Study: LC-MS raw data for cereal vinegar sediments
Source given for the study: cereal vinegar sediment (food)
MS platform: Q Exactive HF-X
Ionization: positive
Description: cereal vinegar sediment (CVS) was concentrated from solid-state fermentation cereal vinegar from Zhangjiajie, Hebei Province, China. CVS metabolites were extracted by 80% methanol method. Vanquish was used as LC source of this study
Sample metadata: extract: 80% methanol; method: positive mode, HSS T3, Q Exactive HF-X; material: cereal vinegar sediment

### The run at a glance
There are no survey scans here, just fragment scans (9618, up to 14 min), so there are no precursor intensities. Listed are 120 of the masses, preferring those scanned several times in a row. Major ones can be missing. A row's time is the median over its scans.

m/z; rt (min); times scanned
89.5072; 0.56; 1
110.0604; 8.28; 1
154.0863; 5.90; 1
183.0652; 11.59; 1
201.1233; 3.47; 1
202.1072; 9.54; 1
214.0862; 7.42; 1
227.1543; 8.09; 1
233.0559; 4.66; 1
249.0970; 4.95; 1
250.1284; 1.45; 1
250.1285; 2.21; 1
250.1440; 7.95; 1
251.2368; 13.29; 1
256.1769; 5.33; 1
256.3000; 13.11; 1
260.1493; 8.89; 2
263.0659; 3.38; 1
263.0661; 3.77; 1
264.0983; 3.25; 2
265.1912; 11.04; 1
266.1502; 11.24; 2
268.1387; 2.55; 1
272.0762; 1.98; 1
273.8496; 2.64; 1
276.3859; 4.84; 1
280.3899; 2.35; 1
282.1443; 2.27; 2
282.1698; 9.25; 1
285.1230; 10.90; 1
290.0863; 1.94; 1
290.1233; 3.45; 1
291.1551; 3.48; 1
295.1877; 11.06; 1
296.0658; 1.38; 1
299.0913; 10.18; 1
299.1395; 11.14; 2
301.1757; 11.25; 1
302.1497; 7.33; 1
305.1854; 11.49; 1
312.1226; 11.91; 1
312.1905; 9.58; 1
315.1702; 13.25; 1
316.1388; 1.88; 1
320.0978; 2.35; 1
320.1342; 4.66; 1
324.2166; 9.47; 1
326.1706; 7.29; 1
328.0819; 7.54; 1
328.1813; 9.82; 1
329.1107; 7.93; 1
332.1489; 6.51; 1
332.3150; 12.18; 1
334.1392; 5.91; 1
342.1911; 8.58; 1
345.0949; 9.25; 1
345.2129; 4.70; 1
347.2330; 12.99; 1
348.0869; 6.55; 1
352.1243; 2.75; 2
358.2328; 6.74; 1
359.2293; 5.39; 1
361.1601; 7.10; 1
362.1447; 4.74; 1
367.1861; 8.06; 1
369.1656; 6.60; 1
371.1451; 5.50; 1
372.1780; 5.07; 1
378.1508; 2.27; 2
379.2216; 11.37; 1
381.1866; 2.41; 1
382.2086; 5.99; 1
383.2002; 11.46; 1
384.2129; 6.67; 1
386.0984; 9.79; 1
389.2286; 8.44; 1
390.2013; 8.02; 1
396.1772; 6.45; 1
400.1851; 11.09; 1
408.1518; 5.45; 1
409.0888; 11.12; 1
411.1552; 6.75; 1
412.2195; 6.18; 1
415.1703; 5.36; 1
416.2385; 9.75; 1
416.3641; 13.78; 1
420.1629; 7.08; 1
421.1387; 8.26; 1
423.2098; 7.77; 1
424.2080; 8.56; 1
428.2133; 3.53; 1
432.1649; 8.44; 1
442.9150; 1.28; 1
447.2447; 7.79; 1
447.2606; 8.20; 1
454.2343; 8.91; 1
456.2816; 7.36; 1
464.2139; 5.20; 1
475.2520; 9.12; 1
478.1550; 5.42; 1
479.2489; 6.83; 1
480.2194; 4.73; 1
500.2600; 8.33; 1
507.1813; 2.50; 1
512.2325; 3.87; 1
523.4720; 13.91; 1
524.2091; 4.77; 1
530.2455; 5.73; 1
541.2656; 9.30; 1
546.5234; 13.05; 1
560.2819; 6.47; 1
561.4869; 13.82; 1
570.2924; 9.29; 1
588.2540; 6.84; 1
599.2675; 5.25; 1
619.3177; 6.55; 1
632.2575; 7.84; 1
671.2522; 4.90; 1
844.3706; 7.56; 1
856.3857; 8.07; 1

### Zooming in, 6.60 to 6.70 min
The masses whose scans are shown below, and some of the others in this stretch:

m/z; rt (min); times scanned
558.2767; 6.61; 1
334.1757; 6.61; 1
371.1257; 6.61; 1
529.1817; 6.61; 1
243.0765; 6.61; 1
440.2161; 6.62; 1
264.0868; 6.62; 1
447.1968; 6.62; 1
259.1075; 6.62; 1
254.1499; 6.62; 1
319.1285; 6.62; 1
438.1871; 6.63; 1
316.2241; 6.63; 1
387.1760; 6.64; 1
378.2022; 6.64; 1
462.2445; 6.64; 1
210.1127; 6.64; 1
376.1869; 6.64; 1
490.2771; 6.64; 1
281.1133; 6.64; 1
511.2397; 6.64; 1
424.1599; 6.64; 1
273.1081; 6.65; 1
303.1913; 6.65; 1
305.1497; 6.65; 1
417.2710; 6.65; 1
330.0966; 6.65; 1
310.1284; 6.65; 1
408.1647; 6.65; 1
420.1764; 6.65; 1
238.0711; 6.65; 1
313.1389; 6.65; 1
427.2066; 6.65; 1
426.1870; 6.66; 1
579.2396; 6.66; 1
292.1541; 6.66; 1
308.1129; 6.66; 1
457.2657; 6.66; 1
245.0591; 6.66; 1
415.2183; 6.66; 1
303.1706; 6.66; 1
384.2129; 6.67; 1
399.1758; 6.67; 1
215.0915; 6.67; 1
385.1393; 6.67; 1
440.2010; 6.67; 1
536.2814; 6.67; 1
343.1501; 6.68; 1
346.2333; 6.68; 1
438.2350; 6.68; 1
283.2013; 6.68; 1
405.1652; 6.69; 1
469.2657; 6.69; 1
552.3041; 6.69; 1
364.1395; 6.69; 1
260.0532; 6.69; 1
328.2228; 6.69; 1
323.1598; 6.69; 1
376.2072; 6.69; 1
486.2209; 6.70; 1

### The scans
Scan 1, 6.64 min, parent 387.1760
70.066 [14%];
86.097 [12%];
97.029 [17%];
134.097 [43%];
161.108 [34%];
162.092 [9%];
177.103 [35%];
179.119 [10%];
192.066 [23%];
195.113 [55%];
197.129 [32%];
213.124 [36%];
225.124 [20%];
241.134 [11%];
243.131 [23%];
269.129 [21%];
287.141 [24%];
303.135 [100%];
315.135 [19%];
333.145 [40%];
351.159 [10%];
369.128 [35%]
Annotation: Formula candidates: C17H27N2O8+ 0.50. Assuming C17H27N2O8+: fragment formulas: 333.145 C17H21N2O5+, 315.135 C17H19N2O4+, 303.135 C16H19N2O4+, 287.141 C16H19N2O3+, 269.129 C16H17N2O2+, 241.134 C15H17N2O+, 225.124 C11H17N2O3+, 213.124 C10H17N2O3+, 197.129 C10H17N2O2+, 195.113 C10H15N2O2+, 192.066 C10H10NO3+, 179.119 C10H15N2O+, 177.103 C10H13N2O+, 162.092 C10H12NO+, 161.108 C10H13N2+, 134.097 C9H12N+, 97.029 C5H5O2+, 86.097 C5H12N+, 70.066 C4H8N+. Neutral losses: 3 H2O to 333.145, C6H10O5 to 225.124.

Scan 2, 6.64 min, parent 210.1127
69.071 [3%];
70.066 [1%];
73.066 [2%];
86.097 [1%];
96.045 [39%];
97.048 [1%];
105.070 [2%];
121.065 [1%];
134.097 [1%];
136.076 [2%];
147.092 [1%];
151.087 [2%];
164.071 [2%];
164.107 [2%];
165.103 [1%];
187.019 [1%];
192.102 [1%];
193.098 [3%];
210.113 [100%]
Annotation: Ion formula probably C11H16NO3+.
Peak assignments:
69.071 C5H9+
96.045 C5H6NO+
105.070 C8H9+
136.076 C8H10NO+ (C3H6O2 lost)
164.071 C9H10NO2+ (C2H6O lost)
164.107 C10H14NO+ (CH2O2 lost)
210.113 precursor

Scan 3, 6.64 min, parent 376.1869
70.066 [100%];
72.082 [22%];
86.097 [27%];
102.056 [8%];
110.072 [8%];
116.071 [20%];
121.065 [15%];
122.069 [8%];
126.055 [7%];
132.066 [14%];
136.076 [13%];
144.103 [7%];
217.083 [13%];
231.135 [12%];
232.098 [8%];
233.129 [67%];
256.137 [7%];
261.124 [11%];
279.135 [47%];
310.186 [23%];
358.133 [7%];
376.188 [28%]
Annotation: Likely formula C19H25N3O5 ([M+H]+, ion C19H26N3O5+).
Peak assignments:
70.066 C4H8N+
72.082 C4H10N+
86.097 C5H12N+
102.056 C4H8NO2+
110.072 C5H8N3+
116.071 C5H10NO2+
121.065 C8H9O+
126.055 C6H8NO2+
132.066 C5H10NO3+
136.076 C8H10NO+
144.103 C7H14NO2+
217.083 C8H13N2O5+
231.135 C10H19N2O4+
232.098 C13H14NO3+
233.129 C13H17N2O2+
261.124 C14H17N2O3+
279.135 C14H19N2O4+ (C5H7NO lost)
376.188 precursor

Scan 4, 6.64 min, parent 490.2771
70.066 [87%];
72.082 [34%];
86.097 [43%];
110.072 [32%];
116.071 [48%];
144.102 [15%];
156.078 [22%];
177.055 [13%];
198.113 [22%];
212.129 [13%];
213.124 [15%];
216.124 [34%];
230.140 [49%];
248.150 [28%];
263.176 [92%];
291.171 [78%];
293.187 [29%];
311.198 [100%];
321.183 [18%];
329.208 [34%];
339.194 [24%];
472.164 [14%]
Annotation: Small ions: 156.078 C6H10N3O2+, 116.071 C5H10NO2+, 110.072 C5H8N3+, 86.097 C5H12N+, 72.082 C4H10N+, 70.066 C4H8N+. Commonly read as 110.072 (histidine immonium), 86.097 (leucine or isoleucine immonium), 70.066 (proline immonium), though other structures fit.

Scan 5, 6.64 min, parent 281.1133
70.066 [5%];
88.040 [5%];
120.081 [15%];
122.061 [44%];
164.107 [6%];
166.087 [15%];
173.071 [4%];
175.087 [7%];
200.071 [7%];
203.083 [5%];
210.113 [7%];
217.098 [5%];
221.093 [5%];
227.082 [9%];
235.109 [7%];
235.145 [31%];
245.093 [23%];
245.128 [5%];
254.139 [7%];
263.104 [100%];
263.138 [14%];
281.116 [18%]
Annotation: Likely Asp-Phe, NC(CC(=O)O)C(=O)NC(Cc1ccccc1)C(=O)O or a close isomer (C13H16N2O5, [M+H]+).
Peak assignments:
70.066 C4H8N+
88.040 C3H6NO2+
120.081 C8H10N+
122.061 C7H8NO+
164.107 C10H14NO+
166.087 C9H12NO2+
173.071 C10H9N2O+
175.087 C10H11N2O+
200.071 C12H10NO2+
203.083 C11H11N2O2+ (C2H6O3 lost)
210.113 C11H16NO3+ (C2HNO2 lost)
217.098 C12H13N2O2+ (CH2O2 + H2O lost)
221.093 C11H13N2O3+ (C2H4O2 lost)
227.082 C13H11N2O2+ (3 H2O lost)
235.109 C12H15N2O3+ (CH2O2 lost)
245.093 C13H13N2O3+ (2 H2O lost)
263.104 C13H15N2O4+ (H2O lost)
281.116 precursor

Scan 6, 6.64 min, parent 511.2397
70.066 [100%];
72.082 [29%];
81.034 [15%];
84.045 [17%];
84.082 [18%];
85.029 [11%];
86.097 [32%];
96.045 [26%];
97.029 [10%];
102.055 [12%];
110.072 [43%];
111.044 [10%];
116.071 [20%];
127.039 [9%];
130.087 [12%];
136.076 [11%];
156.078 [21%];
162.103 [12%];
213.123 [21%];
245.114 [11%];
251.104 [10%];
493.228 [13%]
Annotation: Formula candidates: C23H35N4O9+ 0.30. Small ions: 162.103 C9H12N3+, 156.078 C6H10N3O2+, 130.087 C6H12NO2+, 127.039 C6H7O3+, 116.071 C5H10NO2+, 111.044 C6H7O2+, 110.072 C5H8N3+, 102.055 C4H8NO2+, 97.029 C5H5O2+, 96.045 C5H6NO+, 86.097 C5H12N+, 85.029 C4H5O2+, 84.082 C5H10N+, 84.045 C4H6NO+, 81.034 C5H5O+, 72.082 C4H10N+, 70.066 C4H8N+. Commonly read as 110.072 (histidine immonium), 86.097 (leucine or isoleucine immonium), 84.082 (lysine or pipecolate immonium), though other structures fit.

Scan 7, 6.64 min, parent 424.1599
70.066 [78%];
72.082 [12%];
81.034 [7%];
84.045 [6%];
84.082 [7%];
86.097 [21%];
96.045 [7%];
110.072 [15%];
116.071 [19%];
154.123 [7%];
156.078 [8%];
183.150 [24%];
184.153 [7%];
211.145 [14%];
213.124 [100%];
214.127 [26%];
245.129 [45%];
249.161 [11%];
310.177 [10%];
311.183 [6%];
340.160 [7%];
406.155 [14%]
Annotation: Small ions: 156.078 C6H10N3O2+, 154.123 C9H16NO+, 116.071 C5H10NO2+, 110.072 C5H8N3+, 96.045 C5H6NO+, 86.097 C5H12N+, 84.082 C5H10N+, 84.045 C4H6NO+, 81.034 C5H5O+, 72.082 C4H10N+, 70.066 C4H8N+. Commonly read as 86.097 (leucine or isoleucine immonium), 70.066 (proline immonium), though other structures fit.

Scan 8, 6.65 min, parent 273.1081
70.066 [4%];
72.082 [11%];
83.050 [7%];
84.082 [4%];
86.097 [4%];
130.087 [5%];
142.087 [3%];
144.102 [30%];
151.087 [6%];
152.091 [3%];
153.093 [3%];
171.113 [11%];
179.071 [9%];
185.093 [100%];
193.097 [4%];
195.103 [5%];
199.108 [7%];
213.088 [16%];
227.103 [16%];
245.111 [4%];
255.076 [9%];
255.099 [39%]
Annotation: Likely formula C11H16N2O6 ([M+H]+, ion C11H17N2O6+). Class: Carboxylic acids and derivatives.
Peak assignments:
70.066 C4H8N+
72.082 C4H10N+
83.050 C5H7O+
86.097 C5H12N+
130.087 C6H12NO2+
144.102 C7H14NO2+
151.087 C8H11N2O+
171.113 C8H15N2O2+
179.071 C10H11O3+ (CH6N2O3 lost)
185.093 C8H13N2O3+ (C3H4O3 lost)
193.097 C10H13N2O2+ (CH4O4 lost)
199.108 C9H15N2O3+ (C2H2O3 lost)
213.088 C9H13N2O4+ (C2H4O2 lost)
227.103 C10H15N2O4+ (CH2O2 lost)
255.099 C11H15N2O5+ (H2O lost)

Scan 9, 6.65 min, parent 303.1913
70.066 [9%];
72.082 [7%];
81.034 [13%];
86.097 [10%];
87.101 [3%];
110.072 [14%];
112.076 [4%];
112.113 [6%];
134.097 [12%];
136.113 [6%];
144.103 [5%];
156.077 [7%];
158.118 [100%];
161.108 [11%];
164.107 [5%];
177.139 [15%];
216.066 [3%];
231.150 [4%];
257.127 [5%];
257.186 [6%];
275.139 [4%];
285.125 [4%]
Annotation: Likely formula C14H26N2O5 ([M+H]+, ion C14H27N2O5+). Class: Carboxylic acids and derivatives.
Peak assignments:
70.066 C4H8N+
72.082 C4H10N+
81.034 C5H5O+
86.097 C5H12N+
112.113 C7H14N+
134.097 C9H12N+
136.113 C9H14N+
144.103 C7H14NO2+
158.118 C8H16NO2+
161.108 C10H13N2+
164.107 C10H14NO+
177.139 C11H17N2+
231.150 C14H19N2O+

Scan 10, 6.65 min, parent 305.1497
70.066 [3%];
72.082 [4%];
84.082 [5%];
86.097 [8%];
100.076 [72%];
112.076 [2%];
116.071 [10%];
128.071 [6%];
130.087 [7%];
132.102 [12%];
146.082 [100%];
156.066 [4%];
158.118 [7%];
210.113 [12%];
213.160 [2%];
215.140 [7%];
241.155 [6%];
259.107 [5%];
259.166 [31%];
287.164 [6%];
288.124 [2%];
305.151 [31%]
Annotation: Ion formula probably C16H21N2O4+.
Peak assignments:
72.082 C4H10N+
84.082 C5H10N+
86.097 C5H12N+
100.076 C5H10NO+
116.071 C5H10NO2+
128.071 C6H10NO2+
130.087 C6H12NO2+
132.102 C6H14NO2+
146.082 C6H12NO3+
156.066 C7H10NO3+
158.118 C8H16NO2+
210.113 C11H16NO3+ (C5H5NO lost)
305.151 precursor

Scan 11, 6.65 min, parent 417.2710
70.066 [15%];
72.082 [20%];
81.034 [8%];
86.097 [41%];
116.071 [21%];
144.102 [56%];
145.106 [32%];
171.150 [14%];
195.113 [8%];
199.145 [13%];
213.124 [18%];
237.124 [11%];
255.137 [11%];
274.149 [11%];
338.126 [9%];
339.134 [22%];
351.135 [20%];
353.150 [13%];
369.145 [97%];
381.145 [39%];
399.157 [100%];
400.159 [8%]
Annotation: Small ions: 171.150 C9H19N2O+, 144.102 C7H14NO2+, 116.071 C5H10NO2+, 86.097 C5H12N+, 81.034 C5H5O+, 72.082 C4H10N+, 70.066 C4H8N+. Commonly read as 86.097 (leucine or isoleucine immonium), 70.066 (proline immonium), though other structures fit.

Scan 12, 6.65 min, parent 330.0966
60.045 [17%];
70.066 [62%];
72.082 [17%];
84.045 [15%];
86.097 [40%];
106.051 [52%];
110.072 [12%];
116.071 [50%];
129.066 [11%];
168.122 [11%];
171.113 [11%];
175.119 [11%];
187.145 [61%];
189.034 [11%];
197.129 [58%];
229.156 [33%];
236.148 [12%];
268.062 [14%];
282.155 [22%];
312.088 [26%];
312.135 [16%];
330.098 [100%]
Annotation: Neutral losses: H2O to 312.088. Small ions: 129.066 C5H9N2O2+, 116.071 C5H10NO2+, 110.072 C5H8N3+, 106.051 C3H8NO3+, 86.097 C5H12N+, 84.045 C4H6NO+, 72.082 C4H10N+, 70.066 C4H8N+, 60.045 C2H6NO+. Commonly read as 110.072 (histidine immonium), 86.097 (leucine or isoleucine immonium), 84.045 (glutamate or glutamine fragment), though other structures fit.

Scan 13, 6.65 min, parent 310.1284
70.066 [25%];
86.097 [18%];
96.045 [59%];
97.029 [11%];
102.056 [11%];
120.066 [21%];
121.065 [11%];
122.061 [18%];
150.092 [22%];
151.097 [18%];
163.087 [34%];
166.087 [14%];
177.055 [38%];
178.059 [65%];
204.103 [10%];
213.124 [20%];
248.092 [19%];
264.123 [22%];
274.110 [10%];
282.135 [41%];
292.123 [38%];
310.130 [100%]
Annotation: Ion formula probably C15H20NO6+. This scan alone may not settle the call.
Peak assignments:
70.066 C4H8N+
86.097 C5H12N+
96.045 C5H6NO+
97.029 C5H5O2+
102.056 C4H8NO2+
120.066 C4H10NO3+
121.065 C8H9O+
122.061 C7H8NO+
150.092 C9H12NO+
151.097 C6H15O4+
166.087 C9H12NO2+
177.055 C10H9O3+
204.103 C12H14NO2+
248.092 C13H14NO4+ (C2H6O2 lost)
282.135 C14H20NO5+ (CO lost)
310.130 precursor

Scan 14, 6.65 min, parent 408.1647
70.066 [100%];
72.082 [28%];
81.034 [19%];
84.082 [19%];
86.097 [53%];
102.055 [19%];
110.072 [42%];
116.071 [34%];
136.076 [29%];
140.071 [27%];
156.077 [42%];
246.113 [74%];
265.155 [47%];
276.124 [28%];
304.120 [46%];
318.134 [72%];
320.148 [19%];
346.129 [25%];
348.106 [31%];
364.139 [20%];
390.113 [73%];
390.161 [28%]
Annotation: Neutral losses: C5H8O4 to 276.124, C6H10O5 to 246.113. Small ions: 156.077 C6H10N3O2+, 140.071 C7H10NO2+, 136.076 C8H10NO+, 116.071 C5H10NO2+, 110.072 C5H8N3+, 86.097 C5H12N+, 84.082 C5H10N+, 81.034 C5H5O+, 72.082 C4H10N+, 70.066 C4H8N+. Commonly read as 136.076 (tyrosine immonium), 110.072 (histidine immonium), 86.097 (leucine or isoleucine immonium), though other structures fit.

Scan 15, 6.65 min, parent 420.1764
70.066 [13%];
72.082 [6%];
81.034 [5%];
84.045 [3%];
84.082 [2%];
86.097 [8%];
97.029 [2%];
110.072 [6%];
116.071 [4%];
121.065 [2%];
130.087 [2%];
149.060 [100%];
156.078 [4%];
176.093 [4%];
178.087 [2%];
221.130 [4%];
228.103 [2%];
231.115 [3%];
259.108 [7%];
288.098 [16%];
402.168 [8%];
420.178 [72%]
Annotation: Ion formula probably C20H26N3O7+.
Peak assignments:
70.066 C4H8N+
72.082 C4H10N+
81.034 C5H5O+
86.097 C5H12N+
110.072 C5H8N3+
149.060 C9H9O2+
288.098 C11H16N2O7+•
402.168 C20H24N3O6+ (H2O lost)
420.178 precursor

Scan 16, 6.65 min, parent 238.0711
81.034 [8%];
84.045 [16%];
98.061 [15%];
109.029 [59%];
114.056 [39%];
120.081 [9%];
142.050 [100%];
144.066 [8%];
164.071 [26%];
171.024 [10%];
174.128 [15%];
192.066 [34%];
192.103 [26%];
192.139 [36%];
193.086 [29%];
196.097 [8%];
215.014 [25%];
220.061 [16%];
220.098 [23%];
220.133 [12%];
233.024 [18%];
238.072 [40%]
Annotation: Tentatively O=C(CN1C(=O)CCC1C(=O)O)c1ccco1 or a related isomer (C11H11NO5, [M+H]+). Class: Carboxylic acids and derivatives.
Peak assignments:
81.034 C5H5O+
84.045 C4H6NO+
98.061 C5H8NO+
109.029 C6H5O2+
114.056 C5H8NO2+
120.081 C8H10N+
142.050 C6H8NO3+ (C5H4O2 lost)
164.071 C9H10NO2+ (C2H2O3 lost)
192.066 C10H10NO3+ (CH2O2 lost)
220.061 C11H10NO4+ (H2O lost)
238.072 precursor
Candidates for C11H11NO5 [M+H]+, with the chance of each:
O=C(CN1C(=O)CCC1C(=O)O)c1ccco1, p=0.33
not listed, p=0.67

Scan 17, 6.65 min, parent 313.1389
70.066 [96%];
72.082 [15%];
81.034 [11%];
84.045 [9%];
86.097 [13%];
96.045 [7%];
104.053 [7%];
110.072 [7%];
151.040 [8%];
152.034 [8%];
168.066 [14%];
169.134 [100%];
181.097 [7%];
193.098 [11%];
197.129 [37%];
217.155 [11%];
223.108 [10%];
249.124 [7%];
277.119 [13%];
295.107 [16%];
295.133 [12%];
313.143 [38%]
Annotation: Ion formula probably C14H21N2O6+. Another ion of the same compound would help confirm this.
Peak assignments:
70.066 C4H8N+
72.082 C4H10N+
81.034 C5H5O+
84.045 C4H6NO+
86.097 C5H12N+
96.045 C5H6NO+
151.040 C8H7O3+
152.034 C7H6NO3+
168.066 C8H10NO3+
169.134 C9H17N2O+
181.097 C9H13N2O2+
193.098 C10H13N2O2+
197.129 C10H17N2O2+
223.108 C11H15N2O3+ (C3H6O3 lost)
249.124 C13H17N2O3+ (CH2O2 + H2O lost)
277.119 C14H17N2O4+ (2 H2O lost)
295.107 C14H17NO6+•
313.143 precursor

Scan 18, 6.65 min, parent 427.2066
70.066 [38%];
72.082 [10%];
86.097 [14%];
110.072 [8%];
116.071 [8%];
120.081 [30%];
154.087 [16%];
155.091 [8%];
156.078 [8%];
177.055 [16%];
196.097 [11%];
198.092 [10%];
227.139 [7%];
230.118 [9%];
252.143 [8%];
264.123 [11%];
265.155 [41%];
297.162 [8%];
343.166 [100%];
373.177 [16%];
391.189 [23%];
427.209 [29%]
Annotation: Likely formula C20H30N2O8 ([M+H]+, ion C20H31N2O8+). This scan alone may not settle the call.
Peak assignments:
70.066 C4H8N+
72.082 C4H10N+
86.097 C5H12N+
116.071 C5H10NO2+
120.081 C8H10N+
154.087 C8H12NO2+
177.055 C10H9O3+
196.097 C10H14NO3+
198.092 C13H12NO+
227.139 C11H19N2O3+
230.118 C14H16NO2+
265.155 C14H21N2O3+
297.162 C18H21N2O2+
343.166 C19H23N2O4+
373.177 C20H25N2O5+ (3 H2O lost)
391.189 C20H27N2O6+ (2 H2O lost)
427.209 precursor

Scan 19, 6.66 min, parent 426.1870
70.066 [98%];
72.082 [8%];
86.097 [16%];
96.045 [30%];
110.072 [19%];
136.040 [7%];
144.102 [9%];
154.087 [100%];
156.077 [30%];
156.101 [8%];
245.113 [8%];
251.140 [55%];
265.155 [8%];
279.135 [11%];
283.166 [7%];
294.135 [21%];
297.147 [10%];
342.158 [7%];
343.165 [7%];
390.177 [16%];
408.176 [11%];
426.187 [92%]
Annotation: Formula candidates: C19H28N3O8+ 0.66. If right, neutral C19H27N3O8, [M+H]+. Assuming C19H28N3O8+: assigned product ions: 297.147 C14H21N2O5+, 294.135 C15H20NO5+, 283.166 C14H23N2O4+, 279.135 C14H19N2O4+, 265.155 C14H21N2O3+, 251.140 C13H19N2O3+, 156.077 C6H10N3O2+, 154.087 C8H12NO2+, 144.102 C7H14NO2+, 136.040 C7H6NO2+, 110.072 C5H8N3+, 96.045 C5H6NO+, 86.097 C5H12N+, 72.082 C4H10N+, 70.066 C4H8N+. Neutral losses: C5H7NO3 to 297.147.

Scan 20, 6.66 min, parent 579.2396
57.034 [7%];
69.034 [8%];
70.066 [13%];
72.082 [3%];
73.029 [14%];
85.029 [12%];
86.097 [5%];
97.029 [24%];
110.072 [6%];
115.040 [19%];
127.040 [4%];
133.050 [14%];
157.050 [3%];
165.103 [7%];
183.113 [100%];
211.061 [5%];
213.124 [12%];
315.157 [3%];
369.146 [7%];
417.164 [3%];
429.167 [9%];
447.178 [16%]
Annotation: Small ions: 165.103 C9H13N2O+, 133.050 C5H9O4+, 115.040 C5H7O3+, 110.072 C5H8N3+, 97.029 C5H5O2+, 85.029 C4H5O2+, 73.029 C3H5O2+, 70.066 C4H8N+, 69.034 C4H5O+, 57.034 C3H5O+.

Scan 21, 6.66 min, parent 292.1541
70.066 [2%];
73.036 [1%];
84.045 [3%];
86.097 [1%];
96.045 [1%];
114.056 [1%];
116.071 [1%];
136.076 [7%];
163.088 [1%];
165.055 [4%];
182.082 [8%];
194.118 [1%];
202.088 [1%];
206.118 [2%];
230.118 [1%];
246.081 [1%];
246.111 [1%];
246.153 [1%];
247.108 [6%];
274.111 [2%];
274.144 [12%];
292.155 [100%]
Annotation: Likely formula C16H21NO4 ([M+H]+, ion C16H22NO4+).
Peak assignments:
70.066 C4H8N+
84.045 C4H6NO+
86.097 C5H12N+
96.045 C5H6NO+
114.056 C5H8NO2+
116.071 C5H10NO2+
136.076 C8H10NO+
165.055 C9H9O3+
182.082 C9H12NO3+
194.118 C11H16NO2+ (C5H6O2 lost)
202.088 C12H12NO2+ (C4H10O2 lost)
206.118 C12H16NO2+ (C4H6O2 lost)
230.118 C14H16NO2+ (C2H6O2 lost)
274.144 C16H20NO3+ (H2O lost)
292.155 precursor
Candidates for C16H21NO4 [M+H]+, with the chance of each:
CCCCC=CC(=O)NC(Cc1ccc(O)cc1)C(=O)O (in silico), p=0.17
O=C(NC(Cc1ccc(O)cc1)C(=O)O)C1CCCCC1, p=0.09
not listed, p=0.74

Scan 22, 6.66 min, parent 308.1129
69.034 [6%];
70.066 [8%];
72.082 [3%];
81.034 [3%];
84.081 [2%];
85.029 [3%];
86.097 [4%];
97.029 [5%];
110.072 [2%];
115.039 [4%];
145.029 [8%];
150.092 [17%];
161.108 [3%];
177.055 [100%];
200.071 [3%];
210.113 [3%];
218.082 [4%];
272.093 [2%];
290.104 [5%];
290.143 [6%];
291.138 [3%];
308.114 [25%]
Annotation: Composition C15H18NO6+; not identified further.
Peak assignments:
69.034 C4H5O+
70.066 C4H8N+
97.029 C5H5O2+
145.029 C9H5O2+
150.092 C9H12NO+
177.055 C10H9O3+
290.104 C15H16NO5+ (H2O lost)
308.114 precursor

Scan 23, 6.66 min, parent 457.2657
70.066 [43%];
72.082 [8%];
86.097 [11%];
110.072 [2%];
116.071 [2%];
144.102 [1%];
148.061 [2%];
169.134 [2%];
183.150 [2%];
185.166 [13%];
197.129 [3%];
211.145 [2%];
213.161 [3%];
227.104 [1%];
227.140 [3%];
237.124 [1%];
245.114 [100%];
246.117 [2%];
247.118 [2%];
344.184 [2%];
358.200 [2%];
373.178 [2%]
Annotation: Composition C21H37N4O7+; not identified further. Class: Polypeptides.
Peak assignments:
70.066 C4H8N+
72.082 C4H10N+
86.097 C5H12N+
185.166 C10H21N2O+
245.114 C10H17N2O5+

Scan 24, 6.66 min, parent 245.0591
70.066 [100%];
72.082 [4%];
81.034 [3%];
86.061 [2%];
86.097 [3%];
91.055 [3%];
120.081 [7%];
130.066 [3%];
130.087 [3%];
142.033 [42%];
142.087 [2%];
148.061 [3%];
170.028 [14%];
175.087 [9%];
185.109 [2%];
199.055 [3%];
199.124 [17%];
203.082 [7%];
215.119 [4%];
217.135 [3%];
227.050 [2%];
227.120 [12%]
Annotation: Ion formula probably C9H13N2O4S+.
Peak assignments:
70.066 C4H8N+
72.082 C4H10N+
120.081 C8H10N+
142.033 C6H8NOS+
170.028 C7H8NO2S+ (C2H5NO2 lost)

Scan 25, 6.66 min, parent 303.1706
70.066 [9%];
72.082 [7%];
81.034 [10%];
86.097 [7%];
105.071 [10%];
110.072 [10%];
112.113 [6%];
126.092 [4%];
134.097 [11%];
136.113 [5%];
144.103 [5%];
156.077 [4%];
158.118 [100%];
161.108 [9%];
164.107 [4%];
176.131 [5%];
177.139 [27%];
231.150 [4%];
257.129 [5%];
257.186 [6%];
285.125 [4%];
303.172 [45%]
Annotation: Ion formula probably C17H23N2O3+.
Peak assignments:
70.066 C4H8N+
72.082 C4H10N+
81.034 C5H5O+
86.097 C5H12N+
105.071 C8H9+
112.113 C7H14N+
134.097 C9H12N+
136.113 C9H14N+
144.103 C7H14NO2+
158.118 C8H16NO2+
161.108 C10H13N2+
177.139 C11H17N2+
257.129 C15H17N2O2+ (C2H6O lost)
303.172 precursor

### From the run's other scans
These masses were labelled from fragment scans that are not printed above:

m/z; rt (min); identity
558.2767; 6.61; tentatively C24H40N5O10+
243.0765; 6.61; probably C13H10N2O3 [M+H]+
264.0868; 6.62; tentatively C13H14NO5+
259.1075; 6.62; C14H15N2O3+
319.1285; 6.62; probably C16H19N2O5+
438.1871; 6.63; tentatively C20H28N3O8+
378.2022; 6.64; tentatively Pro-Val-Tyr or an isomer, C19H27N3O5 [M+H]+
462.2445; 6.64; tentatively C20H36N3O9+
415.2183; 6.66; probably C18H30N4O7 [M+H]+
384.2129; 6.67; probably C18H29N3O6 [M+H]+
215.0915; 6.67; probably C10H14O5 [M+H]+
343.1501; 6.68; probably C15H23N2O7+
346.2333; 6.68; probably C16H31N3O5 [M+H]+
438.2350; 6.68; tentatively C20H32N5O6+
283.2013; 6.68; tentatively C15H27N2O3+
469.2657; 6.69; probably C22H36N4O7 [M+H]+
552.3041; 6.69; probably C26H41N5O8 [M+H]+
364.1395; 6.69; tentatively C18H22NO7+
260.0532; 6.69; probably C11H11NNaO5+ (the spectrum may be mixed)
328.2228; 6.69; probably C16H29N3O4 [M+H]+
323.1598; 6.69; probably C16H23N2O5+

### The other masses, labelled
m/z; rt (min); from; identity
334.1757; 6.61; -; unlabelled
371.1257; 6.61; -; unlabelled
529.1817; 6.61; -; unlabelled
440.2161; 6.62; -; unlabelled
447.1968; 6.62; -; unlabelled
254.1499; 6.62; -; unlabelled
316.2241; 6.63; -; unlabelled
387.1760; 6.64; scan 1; unlabelled
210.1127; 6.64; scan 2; tentatively C11H16NO3+
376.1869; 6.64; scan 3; probably C19H25N3O5 [M+H]+
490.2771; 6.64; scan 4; unlabelled
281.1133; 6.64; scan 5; likely Asp-Phe or an isomer, C13H16N2O5 [M+H]+
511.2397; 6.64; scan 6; unlabelled
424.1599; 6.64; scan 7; unlabelled
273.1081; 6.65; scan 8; probably C11H16N2O6 [M+H]+
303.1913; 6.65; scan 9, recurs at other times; probably C14H26N2O5 [M+H]+ (perhaps background, or a peak's tail)
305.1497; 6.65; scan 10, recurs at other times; tentatively C16H21N2O4+ (perhaps background, or a peak's tail)
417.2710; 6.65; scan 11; unlabelled
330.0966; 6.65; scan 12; unlabelled
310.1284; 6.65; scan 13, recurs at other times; tentatively C15H20NO6+ (perhaps background, or a peak's tail)
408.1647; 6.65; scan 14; unlabelled
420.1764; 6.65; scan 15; tentatively C20H26N3O7+
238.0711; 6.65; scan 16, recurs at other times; tentatively O=C(CN1C(=O)CCC1C(=O)O)c1ccco1 or an isomer, C11H11NO5 [M+H]+ (perhaps background, or a peak's tail)
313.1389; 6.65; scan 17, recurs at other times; tentatively C14H21N2O6+ (perhaps background, or a peak's tail)
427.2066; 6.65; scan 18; probably C20H30N2O8 [M+H]+
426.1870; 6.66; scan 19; unlabelled
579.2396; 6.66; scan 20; unlabelled
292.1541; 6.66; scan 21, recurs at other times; probably C16H21NO4 [M+H]+ (perhaps background, or a peak's tail)
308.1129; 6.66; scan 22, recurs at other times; C15H18NO6+ (perhaps background, or a peak's tail)
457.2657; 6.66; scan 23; C21H37N4O7+
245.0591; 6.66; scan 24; tentatively C9H13N2O4S+
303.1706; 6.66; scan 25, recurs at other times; tentatively C17H23N2O3+ (perhaps background, or a peak's tail)
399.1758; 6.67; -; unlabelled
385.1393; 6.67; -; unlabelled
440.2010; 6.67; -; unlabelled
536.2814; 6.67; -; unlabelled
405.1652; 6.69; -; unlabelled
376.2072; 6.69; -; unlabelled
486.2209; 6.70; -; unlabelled